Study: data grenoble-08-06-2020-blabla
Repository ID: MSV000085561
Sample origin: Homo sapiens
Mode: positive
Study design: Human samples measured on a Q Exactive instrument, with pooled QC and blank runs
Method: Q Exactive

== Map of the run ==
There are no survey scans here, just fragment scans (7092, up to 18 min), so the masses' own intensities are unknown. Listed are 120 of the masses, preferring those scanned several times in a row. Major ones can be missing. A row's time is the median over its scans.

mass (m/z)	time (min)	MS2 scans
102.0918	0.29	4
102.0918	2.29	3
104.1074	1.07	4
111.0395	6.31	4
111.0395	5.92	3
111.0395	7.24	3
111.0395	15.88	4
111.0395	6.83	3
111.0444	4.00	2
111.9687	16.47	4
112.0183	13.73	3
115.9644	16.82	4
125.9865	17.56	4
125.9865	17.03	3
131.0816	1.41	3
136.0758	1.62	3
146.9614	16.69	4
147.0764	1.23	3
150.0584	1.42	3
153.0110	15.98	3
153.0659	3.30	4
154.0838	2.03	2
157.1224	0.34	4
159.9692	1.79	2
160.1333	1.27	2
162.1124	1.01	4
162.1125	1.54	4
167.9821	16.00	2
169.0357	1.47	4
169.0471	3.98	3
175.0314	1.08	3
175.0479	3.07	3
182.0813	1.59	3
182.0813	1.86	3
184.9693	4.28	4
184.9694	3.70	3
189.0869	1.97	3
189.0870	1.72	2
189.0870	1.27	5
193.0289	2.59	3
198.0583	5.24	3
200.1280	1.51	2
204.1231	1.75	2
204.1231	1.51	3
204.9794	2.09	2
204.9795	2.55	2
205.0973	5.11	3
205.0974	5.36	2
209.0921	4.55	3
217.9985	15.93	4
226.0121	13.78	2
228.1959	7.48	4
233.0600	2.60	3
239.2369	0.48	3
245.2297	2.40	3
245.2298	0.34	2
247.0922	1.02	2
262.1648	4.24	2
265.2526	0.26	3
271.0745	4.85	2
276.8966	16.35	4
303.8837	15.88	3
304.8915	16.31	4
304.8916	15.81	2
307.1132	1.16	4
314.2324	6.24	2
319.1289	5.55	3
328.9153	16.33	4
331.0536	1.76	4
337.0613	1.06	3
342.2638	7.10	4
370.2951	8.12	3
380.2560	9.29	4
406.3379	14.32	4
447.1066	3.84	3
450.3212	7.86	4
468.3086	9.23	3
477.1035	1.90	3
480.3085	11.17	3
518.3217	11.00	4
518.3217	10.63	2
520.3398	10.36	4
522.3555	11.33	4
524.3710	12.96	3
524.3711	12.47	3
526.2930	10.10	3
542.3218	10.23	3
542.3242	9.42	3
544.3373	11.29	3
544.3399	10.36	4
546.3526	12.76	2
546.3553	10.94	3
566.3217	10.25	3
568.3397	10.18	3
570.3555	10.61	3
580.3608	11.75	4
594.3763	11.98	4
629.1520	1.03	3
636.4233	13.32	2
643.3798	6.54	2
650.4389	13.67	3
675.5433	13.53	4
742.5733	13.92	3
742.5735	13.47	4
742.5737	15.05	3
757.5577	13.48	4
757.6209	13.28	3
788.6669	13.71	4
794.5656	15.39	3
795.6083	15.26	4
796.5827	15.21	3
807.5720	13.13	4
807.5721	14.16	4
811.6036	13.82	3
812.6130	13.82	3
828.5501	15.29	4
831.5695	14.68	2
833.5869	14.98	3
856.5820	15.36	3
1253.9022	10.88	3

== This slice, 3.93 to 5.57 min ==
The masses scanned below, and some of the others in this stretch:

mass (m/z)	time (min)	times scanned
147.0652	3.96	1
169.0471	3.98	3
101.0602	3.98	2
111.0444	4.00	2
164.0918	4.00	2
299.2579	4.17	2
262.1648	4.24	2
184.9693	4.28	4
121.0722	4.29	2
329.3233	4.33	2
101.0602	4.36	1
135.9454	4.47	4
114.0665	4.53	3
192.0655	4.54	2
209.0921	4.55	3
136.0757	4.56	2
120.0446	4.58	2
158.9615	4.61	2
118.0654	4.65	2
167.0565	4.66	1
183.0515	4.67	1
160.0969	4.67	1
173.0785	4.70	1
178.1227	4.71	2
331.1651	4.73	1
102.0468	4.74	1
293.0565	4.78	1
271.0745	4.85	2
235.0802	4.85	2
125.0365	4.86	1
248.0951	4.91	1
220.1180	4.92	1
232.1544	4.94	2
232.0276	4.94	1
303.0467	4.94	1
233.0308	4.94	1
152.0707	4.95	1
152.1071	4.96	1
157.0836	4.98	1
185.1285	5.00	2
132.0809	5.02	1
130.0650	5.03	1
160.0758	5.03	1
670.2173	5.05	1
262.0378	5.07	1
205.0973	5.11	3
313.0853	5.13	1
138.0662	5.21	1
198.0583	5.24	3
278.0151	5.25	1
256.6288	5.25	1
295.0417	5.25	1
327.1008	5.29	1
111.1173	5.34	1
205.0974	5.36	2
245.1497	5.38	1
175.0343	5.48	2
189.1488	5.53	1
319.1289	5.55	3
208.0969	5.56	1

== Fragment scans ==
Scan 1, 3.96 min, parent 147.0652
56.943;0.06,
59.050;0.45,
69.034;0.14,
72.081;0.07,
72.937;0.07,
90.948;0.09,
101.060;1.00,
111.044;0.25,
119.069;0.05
Ion C6H11O4+, likely [M+H]+ of C6H10O4; structure open. Estimated probability 1.00.
Peak formulas, by exact mass:
59.050 C3H7O+ loss of C3H4O3
69.034 C4H5O+ loss of C2H6O3
101.060 C5H9O2+ loss of CH2O2
111.044 C6H7O2+ loss of 2 H2O
Candidates for C6H10O4 [M+H]+, with the chance of each:
adipic acid, O=C(O)CCCCC(=O)O, p=23%
3-Methylglutaric acid, CC(CC(=O)O)CC(=O)O, p=7%
2-Methylglutaric acid, CC(CCC(=O)O)C(=O)O, p=5%
3-hydroxy-3-methyl-4-oxopentanoic acid, CC(=O)C(C)(O)CC(=O)O, p=3%
other, p=62%

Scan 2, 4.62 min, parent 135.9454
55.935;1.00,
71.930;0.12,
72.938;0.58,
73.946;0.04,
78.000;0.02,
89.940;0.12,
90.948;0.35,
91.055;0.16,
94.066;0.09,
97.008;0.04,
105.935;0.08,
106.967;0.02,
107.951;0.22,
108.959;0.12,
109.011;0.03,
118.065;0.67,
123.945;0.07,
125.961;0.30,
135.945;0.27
Reads as inorganic or metal-containing ion. Estimated probability 0.80.

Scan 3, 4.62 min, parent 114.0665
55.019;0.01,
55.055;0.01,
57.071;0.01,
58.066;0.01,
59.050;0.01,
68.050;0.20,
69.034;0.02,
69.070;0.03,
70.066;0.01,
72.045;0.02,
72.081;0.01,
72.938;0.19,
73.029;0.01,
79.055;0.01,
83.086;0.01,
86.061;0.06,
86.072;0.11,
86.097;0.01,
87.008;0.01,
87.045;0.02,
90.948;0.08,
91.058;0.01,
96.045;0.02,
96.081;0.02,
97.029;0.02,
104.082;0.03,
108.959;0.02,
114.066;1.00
Ion formula probably C4H8N3O+.

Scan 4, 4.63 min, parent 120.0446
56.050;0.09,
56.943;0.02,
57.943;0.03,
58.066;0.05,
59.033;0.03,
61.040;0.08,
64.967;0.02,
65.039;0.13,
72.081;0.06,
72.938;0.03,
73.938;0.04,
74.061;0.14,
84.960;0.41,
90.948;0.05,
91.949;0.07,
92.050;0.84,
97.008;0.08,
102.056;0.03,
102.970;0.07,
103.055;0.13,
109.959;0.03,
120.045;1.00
[M+H-H2O]+ of C7H7NO2, probably 2-Aminobenzoic acid, Nc1ccccc1C(=O)O. Estimated probability 0.81.
Peak formulas, by exact mass:
65.039 C5H5+ loss of C2HNO
92.050 C6H6N+ loss of CO
120.045 C7H6NO+ precursor
Candidates for C7H7NO2 [M+H-H2O]+, with the chance of each:
2-Aminobenzoic acid, Nc1ccccc1C(=O)O, p=81%
other, p=19%

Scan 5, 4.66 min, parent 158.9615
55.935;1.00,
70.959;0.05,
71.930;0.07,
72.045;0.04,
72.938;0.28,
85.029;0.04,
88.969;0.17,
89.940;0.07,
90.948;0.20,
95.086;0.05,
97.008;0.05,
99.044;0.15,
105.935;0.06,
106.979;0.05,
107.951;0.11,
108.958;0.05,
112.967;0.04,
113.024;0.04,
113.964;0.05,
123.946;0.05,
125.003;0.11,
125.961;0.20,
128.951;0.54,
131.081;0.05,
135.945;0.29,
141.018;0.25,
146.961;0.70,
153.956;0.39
Reads as salt cluster ion. Estimated probability 0.80.

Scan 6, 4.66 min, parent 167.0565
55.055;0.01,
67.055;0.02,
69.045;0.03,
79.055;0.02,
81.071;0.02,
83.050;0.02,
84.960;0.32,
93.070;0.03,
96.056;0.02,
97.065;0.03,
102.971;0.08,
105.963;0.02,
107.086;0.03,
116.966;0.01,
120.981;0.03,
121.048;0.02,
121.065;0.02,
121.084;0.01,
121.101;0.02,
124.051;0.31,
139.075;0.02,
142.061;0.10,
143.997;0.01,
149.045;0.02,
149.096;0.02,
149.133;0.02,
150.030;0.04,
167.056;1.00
Ion C6H7N4O2+, likely [M+H]+ of C6H6N4O2; structure open.

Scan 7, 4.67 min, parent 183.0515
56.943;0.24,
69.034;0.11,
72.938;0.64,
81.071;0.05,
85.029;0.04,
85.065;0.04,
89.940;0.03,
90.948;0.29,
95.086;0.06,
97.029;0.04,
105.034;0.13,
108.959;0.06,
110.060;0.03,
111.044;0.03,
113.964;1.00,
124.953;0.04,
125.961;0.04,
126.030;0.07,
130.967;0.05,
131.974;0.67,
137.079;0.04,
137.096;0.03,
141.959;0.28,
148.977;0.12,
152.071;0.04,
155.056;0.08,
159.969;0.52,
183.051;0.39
Ion formula probably C6H7N4O3+. Some main peaks are unassigned, so the spectrum may be mixed.

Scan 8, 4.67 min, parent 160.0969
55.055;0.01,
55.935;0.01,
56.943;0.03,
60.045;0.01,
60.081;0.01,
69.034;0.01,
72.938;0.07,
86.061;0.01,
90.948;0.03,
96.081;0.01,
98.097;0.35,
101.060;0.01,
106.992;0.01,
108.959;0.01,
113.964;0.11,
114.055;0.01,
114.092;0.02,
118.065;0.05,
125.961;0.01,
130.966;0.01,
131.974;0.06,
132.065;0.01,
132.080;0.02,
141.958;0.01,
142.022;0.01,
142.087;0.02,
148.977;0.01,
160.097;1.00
Ion formula probably C7H14NO3+. Estimated probability 0.87.
Peak formulas, by exact mass:
98.097 C6H12N+ loss of CH2O3
114.092 C6H12NO+ loss of CH2O2
142.087 C7H12NO2+ loss of H2O
160.097 C7H14NO3+ precursor
Candidates for C7H13NO3 [M+H]+, with the chance of each:
Betonicine, C[N+]1(C)CC(O)CC1C(=O)[O-], p=15%
other, p=85%

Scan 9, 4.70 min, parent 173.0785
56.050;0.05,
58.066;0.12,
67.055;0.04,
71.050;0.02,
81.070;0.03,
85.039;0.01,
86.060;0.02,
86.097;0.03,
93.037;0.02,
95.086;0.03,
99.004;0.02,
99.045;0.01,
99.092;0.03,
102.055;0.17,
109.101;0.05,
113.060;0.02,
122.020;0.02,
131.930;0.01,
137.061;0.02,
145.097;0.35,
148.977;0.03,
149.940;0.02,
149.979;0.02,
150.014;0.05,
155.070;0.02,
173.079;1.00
The ion is C6H14NaO4+. This ion alone may not settle the call.

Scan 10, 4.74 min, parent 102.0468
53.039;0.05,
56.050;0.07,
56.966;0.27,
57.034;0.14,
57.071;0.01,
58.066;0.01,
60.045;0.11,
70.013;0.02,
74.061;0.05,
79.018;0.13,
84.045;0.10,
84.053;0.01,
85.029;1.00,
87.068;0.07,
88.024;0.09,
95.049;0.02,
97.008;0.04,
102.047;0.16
No confident match or formula.

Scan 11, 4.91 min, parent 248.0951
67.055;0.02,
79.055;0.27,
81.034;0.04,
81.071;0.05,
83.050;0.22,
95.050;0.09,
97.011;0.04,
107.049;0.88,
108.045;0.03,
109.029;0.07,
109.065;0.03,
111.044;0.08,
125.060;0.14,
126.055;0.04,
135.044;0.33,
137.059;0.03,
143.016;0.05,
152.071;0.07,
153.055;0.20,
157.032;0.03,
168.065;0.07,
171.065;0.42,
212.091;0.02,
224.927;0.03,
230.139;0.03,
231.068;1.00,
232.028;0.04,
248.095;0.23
The ion is C10H18NO4S+. Estimated probability 0.99.
Peak formulas, by exact mass:
79.055 C6H7+
81.034 C5H5O+
81.071 C6H9+
83.050 C5H7O+
95.050 C6H7O+
107.049 C7H7O+
109.029 C6H5O2+
111.044 C6H7O2+
125.060 C7H9O2+
135.044 C8H7O2+
143.016 C6H7O2S+
152.071 C8H10NO2+
153.055 C8H9O3+
168.065 C8H10NO3+
171.065 C8H11O4+ loss of C2H7NS
231.068 C10H15O4S+ loss of NH3
248.095 C10H18NO4S+ precursor

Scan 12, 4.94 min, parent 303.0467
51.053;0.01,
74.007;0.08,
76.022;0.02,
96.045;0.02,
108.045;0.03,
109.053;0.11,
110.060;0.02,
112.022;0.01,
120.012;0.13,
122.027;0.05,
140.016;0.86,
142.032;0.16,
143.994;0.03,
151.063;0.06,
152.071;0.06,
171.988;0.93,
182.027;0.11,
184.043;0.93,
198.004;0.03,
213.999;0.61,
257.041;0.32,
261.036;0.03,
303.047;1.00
Ion C11H15N2O4S2+, likely [M+H]+ of C11H14N2O4S2; structure open. Estimated probability 0.97. Likely class: Carboxylic acids and derivatives.
Peak formulas, by exact mass:
74.007 C2H4NS+
109.053 C6H7NO+•
120.012 C3H6NO2S+
122.027 C3H8NO2S+
140.016 C6H6NOS+
142.032 C6H8NOS+
152.071 C8H10NO2+
171.988 C6H6NOS2+
182.027 C8H8NO2S+
184.043 C8H10NO2S+
213.999 C8H8NO2S2+ loss of C3H7NO2
303.047 C11H15N2O4S2+ precursor
Candidates for C11H14N2O4S2 [M+H]+, with the chance of each:
CC(=O)Nc1ccc(O)cc1SSCC(N)C(=O)O (in silico), p=11%
CC(=O)Nc1ccc(O)c(SSCC(N)C(=O)O)c1 (in silico), p=9%
other, p=80%

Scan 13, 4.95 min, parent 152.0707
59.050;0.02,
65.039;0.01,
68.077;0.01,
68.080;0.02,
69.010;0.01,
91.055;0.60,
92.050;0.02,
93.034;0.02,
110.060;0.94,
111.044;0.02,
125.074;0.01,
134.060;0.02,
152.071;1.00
The ion is C8H10NO2+. May be an in-source fragment. Estimated probability 1.00.
Peak formulas, by exact mass:
91.055 C7H7+ loss of CH3NO2
110.060 C6H8NO+ loss of C2H2O
152.071 C8H10NO2+ precursor

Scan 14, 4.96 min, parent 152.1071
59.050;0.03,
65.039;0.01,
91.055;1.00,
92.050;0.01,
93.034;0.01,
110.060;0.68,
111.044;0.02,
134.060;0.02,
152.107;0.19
Ion C9H14NO+, likely [M+H]+ of C9H13NO; structure open. Estimated probability 0.93.
Peak formulas, by exact mass:
91.055 C7H7+ loss of C2H7NO
110.060 C6H8NO+ loss of C3H6
152.107 C9H14NO+ precursor

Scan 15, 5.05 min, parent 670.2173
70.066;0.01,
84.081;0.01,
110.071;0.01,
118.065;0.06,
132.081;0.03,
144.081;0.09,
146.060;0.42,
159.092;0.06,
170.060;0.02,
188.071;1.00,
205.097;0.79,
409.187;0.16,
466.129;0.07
C29H30F2N9O8+ fits the precursor's mass; [M+H]+ of C29H29F2N9O8. Structure not assigned.
Peak formulas, by exact mass:
118.065 C8H8N+
144.081 C10H10N+
146.060 C9H8NO+
159.092 C10H11N2+

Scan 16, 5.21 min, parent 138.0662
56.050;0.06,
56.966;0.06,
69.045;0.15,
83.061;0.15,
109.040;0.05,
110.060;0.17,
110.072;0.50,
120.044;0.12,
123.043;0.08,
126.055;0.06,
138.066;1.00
The ion is C6H8N3O+. Estimated probability 0.99.
Peak formulas, by exact mass:
56.050 C3H6N+ loss of C3H2N2O
69.045 C3H5N2+ loss of C3H3NO
83.061 C4H7N2+ loss of C2HNO
109.040 C5H5N2O+ loss of CH3N
110.072 C5H8N3+ loss of CO
123.043 C5H5N3O+•
138.066 C6H8N3O+ precursor

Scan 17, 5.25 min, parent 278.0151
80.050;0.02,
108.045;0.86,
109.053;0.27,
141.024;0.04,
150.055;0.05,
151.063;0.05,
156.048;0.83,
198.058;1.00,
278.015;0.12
[M+H]+ of C9H11NO5S2; best candidate, uncertain: 3-(methylthio)acetaminophen sulfate, CSc1cc(NC(C)=O)ccc1OS(=O)(=O)O. Estimated probability 0.58.
Peak formulas, by exact mass:
108.045 C6H6NO+
109.053 C6H7NO+•
150.055 C8H8NO2+
156.048 C7H10NOS+
198.058 C9H12NO2S+ loss of SO3
278.015 C9H12NO5S2+ precursor
Candidates for C9H11NO5S2 [M+H]+, with the chance of each:
3-(methylthio)acetaminophen sulfate, CSc1cc(NC(C)=O)ccc1OS(=O)(=O)O, p=58%
other, p=42%

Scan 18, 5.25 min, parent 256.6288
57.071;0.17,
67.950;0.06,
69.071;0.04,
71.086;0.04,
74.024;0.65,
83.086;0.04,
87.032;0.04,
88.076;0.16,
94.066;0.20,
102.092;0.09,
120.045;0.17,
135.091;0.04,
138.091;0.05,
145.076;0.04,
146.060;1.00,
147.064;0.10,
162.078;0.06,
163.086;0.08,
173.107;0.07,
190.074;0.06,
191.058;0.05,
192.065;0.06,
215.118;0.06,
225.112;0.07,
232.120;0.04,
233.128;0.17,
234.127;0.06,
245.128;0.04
Not annotated.

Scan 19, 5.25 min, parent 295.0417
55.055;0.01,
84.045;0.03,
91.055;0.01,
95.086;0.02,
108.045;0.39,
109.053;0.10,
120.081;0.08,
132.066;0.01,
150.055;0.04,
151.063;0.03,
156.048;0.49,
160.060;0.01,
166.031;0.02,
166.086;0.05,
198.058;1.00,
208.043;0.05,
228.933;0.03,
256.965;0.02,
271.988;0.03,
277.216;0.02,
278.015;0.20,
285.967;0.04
Elutes with scan 17, and the two masses fit one molecule, C9H11NO5S2, as [M+H]+ there and [M+NH4]+ here. [M+NH4]+ of C9H11NO5S2; best candidate, uncertain: 3-(methylthio)acetaminophen sulfate, CSc1cc(NC(C)=O)ccc1OS(=O)(=O)O. Estimated probability 0.67. Likely class: Organic sulfuric acids and derivatives.
Peak formulas, by exact mass:
108.045 C6H6NO+
109.053 C6H7NO+•
120.081 C8H10N+
150.055 C8H8NO2+
156.048 C7H10NOS+
198.058 C9H12NO2S+ loss of H3NO3S
Candidates for C9H11NO5S2 [M+NH4]+, with the chance of each:
3-(methylthio)acetaminophen sulfate, CSc1cc(NC(C)=O)ccc1OS(=O)(=O)O, p=67%
other, p=33%

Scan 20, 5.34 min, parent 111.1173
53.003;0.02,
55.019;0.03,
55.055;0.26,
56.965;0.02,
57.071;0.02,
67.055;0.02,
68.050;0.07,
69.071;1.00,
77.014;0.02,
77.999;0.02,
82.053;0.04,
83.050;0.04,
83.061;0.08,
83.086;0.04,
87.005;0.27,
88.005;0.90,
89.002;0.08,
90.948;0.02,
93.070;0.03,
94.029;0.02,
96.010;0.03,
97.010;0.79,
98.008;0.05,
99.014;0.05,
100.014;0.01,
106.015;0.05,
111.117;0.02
The ion is C8H15+. Some main peaks are unassigned, so the spectrum may be mixed.

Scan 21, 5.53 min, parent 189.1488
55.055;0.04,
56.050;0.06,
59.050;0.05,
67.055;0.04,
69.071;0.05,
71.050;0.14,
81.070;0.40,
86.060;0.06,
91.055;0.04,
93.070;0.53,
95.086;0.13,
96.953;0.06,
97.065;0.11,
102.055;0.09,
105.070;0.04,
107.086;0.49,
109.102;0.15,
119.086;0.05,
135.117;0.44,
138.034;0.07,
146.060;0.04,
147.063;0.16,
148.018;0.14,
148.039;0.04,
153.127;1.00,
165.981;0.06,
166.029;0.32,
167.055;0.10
Ion C10H21O3+, likely [M+H]+ of C10H20O3; structure open. Estimated probability 0.94.
Peak formulas, by exact mass:
59.050 C3H7O+
67.055 C5H7+
69.071 C5H9+
71.050 C4H7O+
81.070 C6H9+
91.055 C7H7+
93.070 C7H9+
95.086 C7H11+
97.065 C6H9O+
107.086 C8H11+
109.102 C8H13+
119.086 C9H11+
135.117 C10H15+ loss of 3 H2O
153.127 C10H17O+ loss of 2 H2O
Candidates for C10H20O3 [M+H]+, with the chance of each:
p-Menthane-1,2,8-triol, CC(C)(O)C1CCC(C)(O)C(O)C1, p=4%
2,6-Dimethyl-7-octene-2,3,6-triol, C=CC(C)(O)CCC(O)C(C)(C)O, p=4%
p-menthane-2,8,9-triol, CC1CCC(C(C)(O)CO)CC1O, p=3%
other, p=89%

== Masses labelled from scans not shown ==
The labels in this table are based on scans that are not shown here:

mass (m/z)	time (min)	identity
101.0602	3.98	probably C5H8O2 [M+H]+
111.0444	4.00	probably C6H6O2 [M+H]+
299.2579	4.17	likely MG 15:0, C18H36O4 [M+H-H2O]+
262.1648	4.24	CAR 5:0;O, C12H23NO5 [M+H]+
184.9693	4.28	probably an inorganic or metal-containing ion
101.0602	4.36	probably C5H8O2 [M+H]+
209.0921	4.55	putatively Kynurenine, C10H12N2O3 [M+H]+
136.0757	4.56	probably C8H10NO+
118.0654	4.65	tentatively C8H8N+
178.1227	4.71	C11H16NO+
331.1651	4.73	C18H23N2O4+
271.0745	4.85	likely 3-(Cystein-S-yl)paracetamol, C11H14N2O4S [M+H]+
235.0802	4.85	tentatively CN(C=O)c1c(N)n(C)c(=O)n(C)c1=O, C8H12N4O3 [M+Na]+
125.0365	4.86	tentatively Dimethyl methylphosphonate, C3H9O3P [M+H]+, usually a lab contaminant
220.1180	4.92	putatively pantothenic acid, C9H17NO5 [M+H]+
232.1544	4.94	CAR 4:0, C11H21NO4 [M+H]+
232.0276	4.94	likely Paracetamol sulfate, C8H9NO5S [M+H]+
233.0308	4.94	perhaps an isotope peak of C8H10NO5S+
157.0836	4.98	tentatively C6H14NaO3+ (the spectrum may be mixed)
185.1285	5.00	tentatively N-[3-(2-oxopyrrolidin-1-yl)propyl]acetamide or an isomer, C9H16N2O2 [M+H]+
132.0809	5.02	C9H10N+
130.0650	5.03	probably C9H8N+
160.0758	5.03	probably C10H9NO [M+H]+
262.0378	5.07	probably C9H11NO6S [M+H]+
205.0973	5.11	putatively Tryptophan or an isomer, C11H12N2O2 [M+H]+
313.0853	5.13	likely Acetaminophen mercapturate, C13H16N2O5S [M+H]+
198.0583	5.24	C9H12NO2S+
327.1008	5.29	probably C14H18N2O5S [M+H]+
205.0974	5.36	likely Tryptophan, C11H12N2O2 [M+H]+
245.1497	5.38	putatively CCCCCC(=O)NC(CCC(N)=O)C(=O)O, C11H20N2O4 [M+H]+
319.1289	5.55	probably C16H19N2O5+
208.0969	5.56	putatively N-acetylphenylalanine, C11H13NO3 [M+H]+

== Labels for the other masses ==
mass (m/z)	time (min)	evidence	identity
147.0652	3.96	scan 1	probably C6H10O4 [M+H]+
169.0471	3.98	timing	probably [M+Na]+ of the molecule that gives 147.0652 (C6H10O4)
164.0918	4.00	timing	probably [M+NH4]+ of the molecule that gives 147.0652 (C6H10O4)
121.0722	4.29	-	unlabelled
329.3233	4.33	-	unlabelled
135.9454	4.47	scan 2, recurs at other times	probably an inorganic or metal-containing ion (perhaps background, or a peak's tail)
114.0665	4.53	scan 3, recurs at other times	tentatively C4H8N3O+ (perhaps background, or a peak's tail)
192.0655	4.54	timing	probably [M+H-NH3]+ of the molecule that gives 209.0921 (putatively Kynurenine)
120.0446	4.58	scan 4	likely 2-Aminobenzoic acid, C7H7NO2 [M+H-H2O]+
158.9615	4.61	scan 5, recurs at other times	probably a salt cluster ion (perhaps background, or a peak's tail)
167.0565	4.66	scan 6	probably C6H6N4O2 [M+H]+
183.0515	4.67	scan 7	tentatively C6H7N4O3+ (the spectrum may be mixed)
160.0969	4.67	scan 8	tentatively C7H14NO3+
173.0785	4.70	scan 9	probably C6H14NaO4+
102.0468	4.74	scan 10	unlabelled
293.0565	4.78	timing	probably [M+Na]+ of the molecule that gives 271.0745 (likely 3-(Cystein-S-yl)paracetamol)
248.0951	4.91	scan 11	C10H18NO4S+
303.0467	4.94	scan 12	probably C11H14N2O4S2 [M+H]+
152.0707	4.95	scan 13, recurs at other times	C8H10NO2+ (perhaps background, or a peak's tail)
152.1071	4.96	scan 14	probably C9H13NO [M+H]+
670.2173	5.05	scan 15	probably C29H29F2N9O8 [M+H]+
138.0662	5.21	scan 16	C6H8N3O+
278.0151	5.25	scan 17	tentatively 3-(methylthio)acetaminophen sulfate, C9H11NO5S2 [M+H]+
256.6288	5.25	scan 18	unlabelled
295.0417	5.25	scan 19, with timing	probably [M+NH4]+ of the molecule that gives 278.0151 (tentatively 3-(methylthio)acetaminophen sulfate)
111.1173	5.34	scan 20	probably C8H15+ (the spectrum may be mixed)
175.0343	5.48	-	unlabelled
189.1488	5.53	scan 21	probably C10H20O3 [M+H]+

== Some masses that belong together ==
- At 3.96 min, 3 masses probably come from one molecule, C6H10O4: 147.0652 [M+H]+, 169.0471 [M+Na]+ and 164.0918 [M+NH4]+.
- At 4.55 min, 2 masses probably come from one molecule, putatively Kynurenine (C10H12N2O3): 209.0921 [M+H]+ and 192.0655 [M+H-NH3]+.
- At 4.85 min, 2 masses probably come from one molecule, likely 3-(Cystein-S-yl)paracetamol (C11H14N2O4S): 271.0745 [M+H]+ and 293.0565 [M+Na]+.
- At 5.25 min, 2 masses probably come from one molecule, tentatively 3-(methylthio)acetaminophen sulfate (C9H11NO5S2): 278.0151 [M+H]+ and 295.0417 [M+NH4]+.